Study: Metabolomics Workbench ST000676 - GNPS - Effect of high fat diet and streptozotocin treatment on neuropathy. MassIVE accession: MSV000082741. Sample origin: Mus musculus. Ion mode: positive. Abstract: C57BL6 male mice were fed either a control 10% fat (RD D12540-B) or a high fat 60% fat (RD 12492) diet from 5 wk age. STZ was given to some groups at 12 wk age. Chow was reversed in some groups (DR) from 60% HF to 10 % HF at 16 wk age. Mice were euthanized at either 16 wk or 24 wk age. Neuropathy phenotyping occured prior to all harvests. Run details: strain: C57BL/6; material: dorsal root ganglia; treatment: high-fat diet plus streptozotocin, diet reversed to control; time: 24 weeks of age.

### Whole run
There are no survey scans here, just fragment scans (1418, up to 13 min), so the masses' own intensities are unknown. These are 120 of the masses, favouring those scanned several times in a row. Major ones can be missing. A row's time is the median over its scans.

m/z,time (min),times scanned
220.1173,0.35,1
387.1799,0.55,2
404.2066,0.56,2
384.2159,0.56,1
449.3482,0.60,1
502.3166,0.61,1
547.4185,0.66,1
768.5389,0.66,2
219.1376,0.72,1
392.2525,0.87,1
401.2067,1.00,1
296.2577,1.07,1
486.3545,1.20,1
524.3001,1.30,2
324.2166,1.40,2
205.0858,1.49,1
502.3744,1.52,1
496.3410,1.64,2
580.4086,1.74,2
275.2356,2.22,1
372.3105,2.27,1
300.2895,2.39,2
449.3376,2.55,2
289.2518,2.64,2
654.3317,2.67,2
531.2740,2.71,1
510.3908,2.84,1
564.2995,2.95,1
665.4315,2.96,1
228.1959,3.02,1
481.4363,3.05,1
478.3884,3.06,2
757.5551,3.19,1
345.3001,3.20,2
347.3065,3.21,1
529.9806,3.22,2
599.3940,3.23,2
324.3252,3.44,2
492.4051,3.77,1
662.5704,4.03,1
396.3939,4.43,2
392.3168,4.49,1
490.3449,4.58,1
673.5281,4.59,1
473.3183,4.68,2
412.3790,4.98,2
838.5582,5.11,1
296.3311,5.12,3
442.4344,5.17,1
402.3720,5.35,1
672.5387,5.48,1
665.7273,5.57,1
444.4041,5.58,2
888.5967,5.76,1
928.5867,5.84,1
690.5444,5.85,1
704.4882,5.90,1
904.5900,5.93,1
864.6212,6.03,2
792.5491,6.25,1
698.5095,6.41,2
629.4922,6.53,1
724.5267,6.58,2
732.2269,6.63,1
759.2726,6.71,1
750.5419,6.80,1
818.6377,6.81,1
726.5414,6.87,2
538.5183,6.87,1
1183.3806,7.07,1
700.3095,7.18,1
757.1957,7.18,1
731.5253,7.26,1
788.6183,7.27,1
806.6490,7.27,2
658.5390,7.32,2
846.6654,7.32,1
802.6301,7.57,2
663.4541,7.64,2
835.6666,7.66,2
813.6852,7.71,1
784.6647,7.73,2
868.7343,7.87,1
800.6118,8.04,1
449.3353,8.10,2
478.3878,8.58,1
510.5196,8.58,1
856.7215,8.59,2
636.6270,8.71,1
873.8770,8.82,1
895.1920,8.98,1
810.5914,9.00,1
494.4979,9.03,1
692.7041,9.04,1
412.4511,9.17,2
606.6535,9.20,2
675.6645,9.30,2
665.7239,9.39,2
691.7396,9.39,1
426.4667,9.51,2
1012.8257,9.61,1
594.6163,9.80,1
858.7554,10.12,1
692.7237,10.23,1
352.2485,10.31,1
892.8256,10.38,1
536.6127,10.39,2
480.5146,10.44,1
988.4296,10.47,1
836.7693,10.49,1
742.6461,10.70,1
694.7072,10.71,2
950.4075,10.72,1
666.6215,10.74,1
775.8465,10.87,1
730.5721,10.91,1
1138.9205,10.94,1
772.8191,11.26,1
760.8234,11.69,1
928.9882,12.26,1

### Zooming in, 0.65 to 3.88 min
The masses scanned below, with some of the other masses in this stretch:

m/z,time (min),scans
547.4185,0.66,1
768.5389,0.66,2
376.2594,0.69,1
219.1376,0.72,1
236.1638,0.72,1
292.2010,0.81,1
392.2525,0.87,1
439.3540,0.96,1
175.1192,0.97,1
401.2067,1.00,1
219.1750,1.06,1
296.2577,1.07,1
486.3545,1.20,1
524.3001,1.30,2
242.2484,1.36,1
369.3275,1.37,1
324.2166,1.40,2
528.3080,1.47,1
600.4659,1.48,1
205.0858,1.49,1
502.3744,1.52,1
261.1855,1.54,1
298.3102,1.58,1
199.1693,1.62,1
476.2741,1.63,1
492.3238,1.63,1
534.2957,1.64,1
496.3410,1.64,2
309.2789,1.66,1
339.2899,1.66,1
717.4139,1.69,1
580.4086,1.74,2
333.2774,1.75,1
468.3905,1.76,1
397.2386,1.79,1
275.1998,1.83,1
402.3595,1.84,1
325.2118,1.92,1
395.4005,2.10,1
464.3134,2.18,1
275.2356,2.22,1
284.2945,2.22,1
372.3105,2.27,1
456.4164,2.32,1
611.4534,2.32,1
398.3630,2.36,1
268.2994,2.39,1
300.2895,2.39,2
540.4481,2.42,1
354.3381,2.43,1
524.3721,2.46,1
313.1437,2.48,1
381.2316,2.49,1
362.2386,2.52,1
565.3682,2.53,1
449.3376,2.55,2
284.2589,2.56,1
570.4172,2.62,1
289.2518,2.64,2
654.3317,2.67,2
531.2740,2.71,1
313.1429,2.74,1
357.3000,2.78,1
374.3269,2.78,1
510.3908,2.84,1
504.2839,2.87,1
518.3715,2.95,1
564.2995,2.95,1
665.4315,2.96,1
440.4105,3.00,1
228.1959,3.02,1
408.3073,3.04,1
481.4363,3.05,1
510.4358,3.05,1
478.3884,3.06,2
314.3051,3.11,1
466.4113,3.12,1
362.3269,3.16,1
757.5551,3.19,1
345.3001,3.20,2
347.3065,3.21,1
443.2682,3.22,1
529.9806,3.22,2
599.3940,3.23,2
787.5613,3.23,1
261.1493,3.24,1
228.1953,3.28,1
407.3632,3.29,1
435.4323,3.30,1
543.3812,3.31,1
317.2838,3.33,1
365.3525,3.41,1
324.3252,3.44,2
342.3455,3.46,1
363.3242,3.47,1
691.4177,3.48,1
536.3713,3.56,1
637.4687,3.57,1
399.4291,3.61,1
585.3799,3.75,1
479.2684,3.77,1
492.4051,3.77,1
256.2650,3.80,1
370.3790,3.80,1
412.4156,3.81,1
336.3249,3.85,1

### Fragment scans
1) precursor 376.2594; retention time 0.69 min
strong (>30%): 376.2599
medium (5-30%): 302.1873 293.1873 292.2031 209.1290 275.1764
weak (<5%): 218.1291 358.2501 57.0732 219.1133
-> Ion formula C21H34N3O3+; adduct and structure open. Class: Benzene and substituted derivatives.
Peak formulas, by exact mass: 209.1290: C11H17N2O2+; 218.1291: C12H16N3O+; 219.1133: C12H15N2O2+; 275.1764: C16H23N2O2+; 292.2031: C16H26N3O2+; 293.1873: C16H25N2O3+; 302.1873: C17H24N3O2+; 358.2501: C21H32N3O2+; 376.2599: C21H34N3O3+ (precursor)

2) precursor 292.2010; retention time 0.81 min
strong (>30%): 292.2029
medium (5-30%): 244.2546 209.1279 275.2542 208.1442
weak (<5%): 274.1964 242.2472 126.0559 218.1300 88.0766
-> Fragments with one fitting formula: 126.0559 C6H8NO2+, 88.0766 C4H10NO+. No confident formula. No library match.

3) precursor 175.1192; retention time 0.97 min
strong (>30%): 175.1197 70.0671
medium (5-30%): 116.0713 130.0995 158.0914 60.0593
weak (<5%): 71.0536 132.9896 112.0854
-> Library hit: Arginine; C6H14N4O2; [M+H]+; N=C(N)NCCCC(N)C(=O)O.
Peak formulas, by exact mass: 116.0713: C5H10NO2+ (piece *CCCC(N)C(=O)O); 175.1197: C6H15N4O2+ (precursor)

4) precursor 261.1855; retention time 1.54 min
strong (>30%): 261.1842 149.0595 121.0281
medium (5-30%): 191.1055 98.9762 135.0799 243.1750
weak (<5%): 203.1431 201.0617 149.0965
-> Ion formula C17H25O2+; adduct and structure open.
Peak formulas, by exact mass: 121.0281: C7H5O2+; 135.0799: C9H11O+; 149.0595: C9H9O2+; 149.0965: C10H13O+; 203.1431: C14H19O+; 243.1750: C17H23O+; 261.1842: C17H25O2+ (precursor)

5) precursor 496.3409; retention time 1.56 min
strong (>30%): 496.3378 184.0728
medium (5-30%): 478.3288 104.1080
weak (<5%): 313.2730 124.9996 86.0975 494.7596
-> Lipid: LPC 16:0 (C24H50NO7P, [M+H]+).
Peak formulas, by exact mass: 86.0975: C5H12N+; 104.1080: C5H14NO+; 124.9996: C2H6O4P+; 184.0728: C5H15NO4P+; 313.2730: C19H37O3+; 478.3288: C24H49NO6P+; 496.3378: C24H51NO7P+ (precursor)

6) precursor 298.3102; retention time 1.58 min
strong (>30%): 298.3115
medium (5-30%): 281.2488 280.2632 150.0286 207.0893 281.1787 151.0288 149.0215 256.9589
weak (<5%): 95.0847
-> Ion formula probably C19H40NO+.

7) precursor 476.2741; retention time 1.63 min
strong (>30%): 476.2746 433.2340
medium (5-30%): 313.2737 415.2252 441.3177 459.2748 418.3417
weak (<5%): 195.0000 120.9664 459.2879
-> Level 3: C21H44NO7P | [M+Na]+ | LPE 16:0 or isomer.
Peak formulas, by exact mass: 313.2737: C19H37O3+; 415.2252: C19H37NaO6P+; 433.2340: C19H39NaO7P+; 476.2746: C21H44NNaO7P+ (precursor)

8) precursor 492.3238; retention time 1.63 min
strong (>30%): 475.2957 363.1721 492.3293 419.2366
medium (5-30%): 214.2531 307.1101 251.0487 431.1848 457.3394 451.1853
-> Ranked ion formulas (unconfirmed): C28H47NO4P+, score 0.81. Under C28H47NO4P+: assigned product ions: 475.2957 C28H44O4P+, 419.2366 C24H36O4P+, 363.1721 C20H28O4P+, 307.1101 C16H20O4P+, 214.2531 C14H32N+. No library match.

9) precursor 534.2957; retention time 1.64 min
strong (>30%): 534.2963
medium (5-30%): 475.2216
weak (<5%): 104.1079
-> Appears at about the same time as scan 5, and the two masses fit one molecule, C24H50NO7P, as [M+H]+ there and [M+K]+ here. A weak lead: LPC 16:0, C24H50NO7P, [M+K]+.
Peak formulas, by exact mass: 104.1079: C5H14NO+; 475.2216: C21H41KO7P+; 534.2963: C24H50KNO7P+ (precursor)

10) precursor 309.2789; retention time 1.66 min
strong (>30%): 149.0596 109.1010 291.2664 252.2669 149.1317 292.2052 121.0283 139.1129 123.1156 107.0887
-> Fragments with one fitting formula: 139.1129 C9H15O+, 109.1010 C8H13+. No confident formula. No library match.

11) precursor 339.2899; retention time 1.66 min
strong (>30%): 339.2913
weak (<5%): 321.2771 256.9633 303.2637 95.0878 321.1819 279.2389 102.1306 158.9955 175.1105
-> Ion formula probably C21H39O3+.

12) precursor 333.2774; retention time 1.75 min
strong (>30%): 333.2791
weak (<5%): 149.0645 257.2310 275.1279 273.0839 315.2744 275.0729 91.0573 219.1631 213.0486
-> Ion formula C20H38NaO2+; adduct and structure open. This ion alone may not settle the call.

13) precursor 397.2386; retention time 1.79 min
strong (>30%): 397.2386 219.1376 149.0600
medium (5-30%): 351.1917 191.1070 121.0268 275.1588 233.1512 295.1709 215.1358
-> Ion formula probably C25H33O4+.
Peak formulas, by exact mass: 149.0600: C9H9O2+; 191.1070: C12H15O2+; 219.1376: C14H19O2+; 295.1709: C20H23O2+; 397.2386: C25H33O4+ (precursor)

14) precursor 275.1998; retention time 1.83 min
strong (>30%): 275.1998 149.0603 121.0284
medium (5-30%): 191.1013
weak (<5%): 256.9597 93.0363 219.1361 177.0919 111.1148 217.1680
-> Ranked ion formulas (unconfirmed): C18H27O2+, score 0.63. Under C18H27O2+: fragments: 177.0919 C11H13O2+, 149.0603 C9H9O2+, 121.0284 C7H5O2+. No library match.

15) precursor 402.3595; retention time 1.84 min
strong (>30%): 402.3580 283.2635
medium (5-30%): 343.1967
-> Ion formula probably C23H48NO4+.
Peak formulas, by exact mass: 283.2635: C18H35O2+; 402.3580: C23H48NO4+ (precursor)

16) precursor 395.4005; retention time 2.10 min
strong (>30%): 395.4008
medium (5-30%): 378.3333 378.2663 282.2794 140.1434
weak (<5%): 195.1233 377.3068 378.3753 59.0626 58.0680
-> Neutral losses: NH3 to 378.3753. Fragments with one fitting formula: 140.1434 C9H18N+. No confident formula. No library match.

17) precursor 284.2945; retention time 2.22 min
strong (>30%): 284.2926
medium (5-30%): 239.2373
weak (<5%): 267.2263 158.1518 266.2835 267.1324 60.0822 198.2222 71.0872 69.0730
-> Ion C18H38NO+, likely [M+H]+ of C18H37NO; structure open.

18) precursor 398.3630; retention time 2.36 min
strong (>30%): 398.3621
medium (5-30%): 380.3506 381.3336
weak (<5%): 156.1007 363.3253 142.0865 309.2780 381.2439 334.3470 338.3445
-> Ion formula C24H48NO3+; adduct and structure open.
Peak formulas, by exact mass: 142.0865: C7H12NO2+; 309.2780: C20H37O2+; 334.3470: C23H44N+; 338.3445: C22H44NO+; 363.3253: C24H43O2+; 380.3506: C24H46NO2+; 398.3621: C24H48NO3+ (precursor)

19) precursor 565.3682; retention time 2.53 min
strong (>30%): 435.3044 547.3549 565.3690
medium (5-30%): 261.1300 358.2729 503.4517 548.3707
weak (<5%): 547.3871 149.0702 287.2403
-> Ion C31H53N2O5S+, likely [M+H]+ of C31H52N2O5S; structure open.
Peak formulas, by exact mass: 149.0702: C8H9N2O+; 261.1300: C16H21OS+; 287.2403: C17H35OS+; 358.2729: C23H36NO2+; 435.3044: C25H43N2O2S+; 547.3549: C31H51N2O4S+; 565.3690: C31H53N2O5S+ (precursor)

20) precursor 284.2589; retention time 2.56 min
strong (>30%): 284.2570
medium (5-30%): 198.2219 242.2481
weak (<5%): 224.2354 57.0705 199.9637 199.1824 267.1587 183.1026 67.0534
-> Ion formula C17H34NO2+; adduct and structure open.
Peak formulas, by exact mass: 57.0705: C4H9+; 67.0534: C5H7+; 198.2219: C13H28N+; 242.2481: C15H32NO+; 284.2570: C17H34NO2+ (precursor)

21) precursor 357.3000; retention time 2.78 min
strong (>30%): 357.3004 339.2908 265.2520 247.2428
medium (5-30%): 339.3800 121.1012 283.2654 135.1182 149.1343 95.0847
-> Ion formula C21H41O4+; adduct and structure open.
Peak formulas, by exact mass: 95.0847: C7H11+; 121.1012: C9H13+; 247.2428: C18H31+; 265.2520: C18H33O+; 283.2654: C18H35O2+; 339.2908: C21H39O3+; 357.3004: C21H41O4+ (precursor)

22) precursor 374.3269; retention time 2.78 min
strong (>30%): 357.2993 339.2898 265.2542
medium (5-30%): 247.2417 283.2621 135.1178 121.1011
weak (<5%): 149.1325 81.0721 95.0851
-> [M+NH4]+ of MG 18:1, C21H40O4.
Peak formulas, by exact mass: 121.1011: C9H13+; 135.1178: C10H15+; 149.1325: C11H17+; 247.2417: C18H31+; 265.2542: C18H33O+; 283.2621: C18H35O2+; 339.2898: C21H39O3+; 357.2993: C21H41O4+

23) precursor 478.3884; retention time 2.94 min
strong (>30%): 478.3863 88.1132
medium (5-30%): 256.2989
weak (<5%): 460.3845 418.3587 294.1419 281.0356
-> Ion formula probably C29H52NO4+.
Peak formulas, by exact mass: 88.1132: C5H14N+; 256.2989: C17H38N+; 478.3863: C29H52NO4+ (precursor)

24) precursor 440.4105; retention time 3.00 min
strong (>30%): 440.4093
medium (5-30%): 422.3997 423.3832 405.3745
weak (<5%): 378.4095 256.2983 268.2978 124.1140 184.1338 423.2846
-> Ion formula C27H54NO3+; adduct and structure open.
Peak formulas, by exact mass: 378.4095: C26H52N+; 405.3745: C27H49O2+; 422.3997: C27H52NO2+; 423.3832: C27H51O3+; 440.4093: C27H54NO3+ (precursor)

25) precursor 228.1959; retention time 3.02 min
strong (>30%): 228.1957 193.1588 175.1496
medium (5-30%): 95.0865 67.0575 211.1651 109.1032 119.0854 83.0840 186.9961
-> Ion formula C13H26NO2+; adduct and structure open. Class: Fatty Acyls. This scan alone may not settle the call.
Peak formulas, by exact mass: 95.0865: C7H11+; 119.0854: C9H11+; 175.1496: C13H19+; 193.1588: C13H21O+; 228.1957: C13H26NO2+ (precursor)

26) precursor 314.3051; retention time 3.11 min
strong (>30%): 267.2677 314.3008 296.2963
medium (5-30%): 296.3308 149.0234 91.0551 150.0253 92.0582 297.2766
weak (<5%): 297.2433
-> Ion C19H40NO2+, likely [M+H]+ of C19H39NO2; structure open.
Peak formulas, by exact mass: 91.0551: C7H7+; 267.2677: C18H35O+; 296.2963: C19H38NO+

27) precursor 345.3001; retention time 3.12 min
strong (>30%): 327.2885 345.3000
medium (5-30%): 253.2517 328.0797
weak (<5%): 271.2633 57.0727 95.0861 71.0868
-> Ion formula C20H41O4+; adduct and structure open. Class: Glycerolipids.
Peak formulas, by exact mass: 95.0861: C7H11+; 253.2517: C17H33O+; 271.2633: C17H35O2+; 327.2885: C20H39O3+; 345.3000: C20H41O4+ (precursor)

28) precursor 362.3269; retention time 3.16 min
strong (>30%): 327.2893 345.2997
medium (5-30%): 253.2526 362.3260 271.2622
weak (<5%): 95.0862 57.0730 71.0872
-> Probably MG 17:0, C20H40O4, as [M+NH4]+.
Peak formulas, by exact mass: 95.0862: C7H11+; 253.2526: C17H33O+; 271.2622: C17H35O2+; 327.2893: C20H39O3+; 345.2997: C20H41O4+; 362.3260: C20H44NO4+ (precursor)

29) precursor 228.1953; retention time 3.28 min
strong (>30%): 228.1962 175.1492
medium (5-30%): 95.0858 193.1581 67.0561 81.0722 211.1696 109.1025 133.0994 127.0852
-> Ion formula C13H26NO2+; adduct and structure open.
Peak formulas, by exact mass: 95.0858: C7H11+; 109.1025: C8H13+; 175.1492: C13H19+; 193.1581: C13H21O+; 211.1696: C13H23O2+; 228.1962: C13H26NO2+ (precursor)

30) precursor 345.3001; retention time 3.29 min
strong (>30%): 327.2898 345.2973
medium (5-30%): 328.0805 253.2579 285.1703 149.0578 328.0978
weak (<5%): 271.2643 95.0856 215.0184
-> Comes out with scan 28, and together they fit one molecule, C20H40O4, as [M+NH4]+ there and [M+H]+ here. A weak lead: MG 17:0, C20H40O4, [M+H]+.
Peak formulas, by exact mass: 95.0856: C7H11+; 271.2643: C17H35O2+; 327.2898: C20H39O3+; 345.2973: C20H41O4+ (precursor)

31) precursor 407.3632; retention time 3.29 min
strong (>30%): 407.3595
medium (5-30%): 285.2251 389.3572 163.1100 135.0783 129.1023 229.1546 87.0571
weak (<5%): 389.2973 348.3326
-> No confident formula. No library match.

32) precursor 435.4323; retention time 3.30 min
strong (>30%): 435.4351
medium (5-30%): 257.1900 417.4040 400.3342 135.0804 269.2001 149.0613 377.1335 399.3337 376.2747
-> No confident formula. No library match.

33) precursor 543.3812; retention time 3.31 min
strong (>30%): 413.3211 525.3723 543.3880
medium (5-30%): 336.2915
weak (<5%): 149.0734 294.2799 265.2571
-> Ion C29H55N2O5S+, likely [M+H]+ of C29H54N2O5S; structure open. Class: Fatty Acyls.
Peak formulas, by exact mass: 336.2915: C21H38NO2+; 413.3211: C23H45N2O2S+; 525.3723: C29H53N2O4S+; 543.3880: C29H55N2O5S+ (precursor)
Chance of each structure for C29H54N2O5S [M+H]+: CCCCCCCCC=CCCCCCCCC(=O)SCCNC(=O)CCNC(=O)C(O)C(C)(C)CO (in silico) (0.17); none of these (0.83)

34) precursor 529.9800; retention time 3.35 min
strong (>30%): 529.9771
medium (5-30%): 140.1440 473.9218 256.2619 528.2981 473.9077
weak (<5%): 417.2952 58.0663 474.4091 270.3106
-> Fragments with one fitting formula: 140.1440 C9H18N+, 58.0663 C3H8N+. No confident formula. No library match.

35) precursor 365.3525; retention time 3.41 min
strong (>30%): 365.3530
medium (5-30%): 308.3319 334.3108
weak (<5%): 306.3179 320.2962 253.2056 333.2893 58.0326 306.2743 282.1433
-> Ion formula C23H45N2O+; adduct and structure open.
Peak formulas, by exact mass: 306.3179: C21H40N+; 308.3319: C21H42N+; 320.2962: C21H38NO+; 334.3108: C22H40NO+; 365.3530: C23H45N2O+ (precursor)

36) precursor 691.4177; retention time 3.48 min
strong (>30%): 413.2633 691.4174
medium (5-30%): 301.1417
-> Ion formula C40H60NaO8+; adduct and structure open. This scan alone may not settle the call.

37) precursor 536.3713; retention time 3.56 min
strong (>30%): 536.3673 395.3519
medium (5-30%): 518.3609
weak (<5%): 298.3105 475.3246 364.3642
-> Level 3: LPE 22:1 | C27H54NO7P | [M+H]+.
Peak formulas, by exact mass: 298.3105: C19H40NO+; 395.3519: C25H47O3+; 518.3609: C27H53NO6P+; 536.3673: C27H55NO7P+ (precursor)

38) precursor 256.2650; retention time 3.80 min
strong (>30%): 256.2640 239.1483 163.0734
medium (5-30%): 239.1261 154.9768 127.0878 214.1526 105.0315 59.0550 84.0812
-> Ion formula probably C16H34NO+. May be an in-source fragment.

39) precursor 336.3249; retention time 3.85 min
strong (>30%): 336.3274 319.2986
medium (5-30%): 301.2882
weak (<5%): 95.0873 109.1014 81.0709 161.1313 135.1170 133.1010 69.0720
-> Ion formula C22H42NO+; adduct and structure open.
Peak formulas, by exact mass: 81.0709: C6H9+; 109.1014: C8H13+; 133.1010: C10H13+; 135.1170: C10H15+; 301.2882: C22H37+; 319.2986: C22H39O+; 336.3274: C22H42NO+ (precursor)

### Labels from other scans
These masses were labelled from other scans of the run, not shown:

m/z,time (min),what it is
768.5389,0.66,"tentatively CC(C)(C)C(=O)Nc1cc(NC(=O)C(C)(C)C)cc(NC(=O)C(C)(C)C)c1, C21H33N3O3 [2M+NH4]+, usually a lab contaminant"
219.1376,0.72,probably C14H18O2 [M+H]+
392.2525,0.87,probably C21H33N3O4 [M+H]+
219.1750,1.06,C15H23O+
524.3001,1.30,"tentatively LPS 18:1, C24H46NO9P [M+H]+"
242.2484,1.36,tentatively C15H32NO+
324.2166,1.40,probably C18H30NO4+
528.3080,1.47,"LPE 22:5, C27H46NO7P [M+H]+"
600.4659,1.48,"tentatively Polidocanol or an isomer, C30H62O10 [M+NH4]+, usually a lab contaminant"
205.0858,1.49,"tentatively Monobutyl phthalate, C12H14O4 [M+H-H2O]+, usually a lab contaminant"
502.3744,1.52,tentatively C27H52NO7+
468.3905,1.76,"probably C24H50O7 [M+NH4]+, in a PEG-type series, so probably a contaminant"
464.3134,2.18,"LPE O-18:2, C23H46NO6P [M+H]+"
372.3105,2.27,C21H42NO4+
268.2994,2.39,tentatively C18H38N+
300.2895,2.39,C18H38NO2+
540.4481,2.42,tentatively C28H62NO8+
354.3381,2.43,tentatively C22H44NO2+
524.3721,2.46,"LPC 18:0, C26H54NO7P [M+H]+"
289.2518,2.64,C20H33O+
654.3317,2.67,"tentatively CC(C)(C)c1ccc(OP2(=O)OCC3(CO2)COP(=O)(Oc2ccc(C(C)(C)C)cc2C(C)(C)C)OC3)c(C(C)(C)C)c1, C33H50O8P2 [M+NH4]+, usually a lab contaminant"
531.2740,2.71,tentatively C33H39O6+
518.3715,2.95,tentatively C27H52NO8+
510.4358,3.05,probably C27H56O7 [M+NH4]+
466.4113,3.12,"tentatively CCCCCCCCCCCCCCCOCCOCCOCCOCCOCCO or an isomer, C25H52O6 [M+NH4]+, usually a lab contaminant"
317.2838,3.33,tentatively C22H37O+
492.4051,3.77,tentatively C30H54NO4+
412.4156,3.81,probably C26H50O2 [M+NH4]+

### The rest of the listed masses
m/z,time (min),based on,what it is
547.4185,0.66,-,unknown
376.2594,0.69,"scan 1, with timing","probably [M+H]+ of the molecule that gives 768.5389 (C21H33N3O3), usually a lab contaminant"
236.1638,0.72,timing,probably [M+NH4]+ of the molecule that gives 219.1376 (C14H18O2)
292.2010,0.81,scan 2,unknown
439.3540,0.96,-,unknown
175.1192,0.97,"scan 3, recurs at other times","putatively Arginine, C6H14N4O2 [M+H]+ (perhaps background, or a peak's tail)"
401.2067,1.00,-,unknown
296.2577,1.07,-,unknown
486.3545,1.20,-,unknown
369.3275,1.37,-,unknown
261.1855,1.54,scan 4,C17H25O2+
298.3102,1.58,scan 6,tentatively C19H40NO+
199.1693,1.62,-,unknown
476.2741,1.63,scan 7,"tentatively LPE 16:0 or an isomer, C21H44NO7P [M+Na]+"
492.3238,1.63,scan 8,unknown
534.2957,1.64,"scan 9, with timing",probably [M+K]+ of the molecule that gives 496.3410 (LPC 16:0)
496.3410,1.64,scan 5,"LPC 16:0, C24H50NO7P [M+H]+"
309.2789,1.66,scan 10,unknown
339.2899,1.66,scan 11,tentatively C21H39O3+
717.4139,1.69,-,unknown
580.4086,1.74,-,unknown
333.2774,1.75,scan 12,probably C20H38NaO2+
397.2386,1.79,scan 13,tentatively C25H33O4+
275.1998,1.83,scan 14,unknown
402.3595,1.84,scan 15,tentatively C23H48NO4+
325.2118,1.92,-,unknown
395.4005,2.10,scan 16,unknown
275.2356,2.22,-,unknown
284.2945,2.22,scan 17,probably C18H37NO [M+H]+
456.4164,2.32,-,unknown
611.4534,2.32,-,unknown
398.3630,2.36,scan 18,C24H48NO3+
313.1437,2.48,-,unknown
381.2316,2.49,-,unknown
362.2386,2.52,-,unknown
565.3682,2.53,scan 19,probably C31H52N2O5S [M+H]+
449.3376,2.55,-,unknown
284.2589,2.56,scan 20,C17H34NO2+
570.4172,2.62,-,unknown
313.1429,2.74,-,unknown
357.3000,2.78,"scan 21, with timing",probably [M+H]+ of the molecule that gives 374.3269 (MG 18:1)
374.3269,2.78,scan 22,"MG 18:1, C21H40O4 [M+NH4]+"
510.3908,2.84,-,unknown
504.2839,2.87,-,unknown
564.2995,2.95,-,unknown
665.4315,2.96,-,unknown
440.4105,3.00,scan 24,C27H54NO3+
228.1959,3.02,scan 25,probably C13H26NO2+
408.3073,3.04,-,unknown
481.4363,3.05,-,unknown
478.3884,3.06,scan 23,tentatively C29H52NO4+
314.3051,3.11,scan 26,probably C19H39NO2 [M+H]+
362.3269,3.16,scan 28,"likely MG 17:0, C20H40O4 [M+NH4]+"
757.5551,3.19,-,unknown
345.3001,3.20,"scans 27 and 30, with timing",probably [M+H]+ of the molecule that gives 362.3269 (likely MG 17:0)
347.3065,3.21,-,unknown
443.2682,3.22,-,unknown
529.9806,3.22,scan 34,unknown
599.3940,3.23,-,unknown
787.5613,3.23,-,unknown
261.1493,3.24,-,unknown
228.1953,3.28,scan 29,C13H26NO2+
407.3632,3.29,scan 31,unknown
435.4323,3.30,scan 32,unknown
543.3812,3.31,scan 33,probably C29H54N2O5S [M+H]+
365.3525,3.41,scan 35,C23H45N2O+
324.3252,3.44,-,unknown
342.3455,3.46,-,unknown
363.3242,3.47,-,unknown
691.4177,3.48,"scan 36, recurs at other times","probably C40H60NaO8+ (perhaps background, or a peak's tail)"
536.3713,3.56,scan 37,"LPE 22:1, C27H54NO7P [M+H]+"
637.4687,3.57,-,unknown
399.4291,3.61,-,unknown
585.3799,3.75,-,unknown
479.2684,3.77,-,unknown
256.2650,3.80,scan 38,tentatively C16H34NO+
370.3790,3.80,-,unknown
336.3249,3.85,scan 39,C22H42NO+

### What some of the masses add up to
- At 0.66 min, 2 masses probably come from one molecule, tentatively CC(C)(C)C(=O)Nc1cc(NC(=O)C(C)(C)C)cc(NC(=O)C(C)(C)C)c1 (C21H33N3O3), usually a lab contaminant: 768.5389 [2M+NH4]+ and 376.2594 [M+H]+.
- At 0.72 min, 2 masses probably come from one molecule, C14H18O2: 219.1376 [M+H]+ and 236.1638 [M+NH4]+.
- At 1.64 min, 2 masses probably come from one molecule, LPC 16:0 (C24H50NO7P): 496.3410 [M+H]+ and 534.2957 [M+K]+.
- At 2.78 min, 2 masses probably come from one molecule, MG 18:1 (C21H40O4): 374.3269 [M+NH4]+ and 357.3000 [M+H]+.
- At 3.16 min, 2 masses probably come from one molecule, likely MG 17:0 (C20H40O4): 362.3269 [M+NH4]+ and 345.3001 [M+H]+.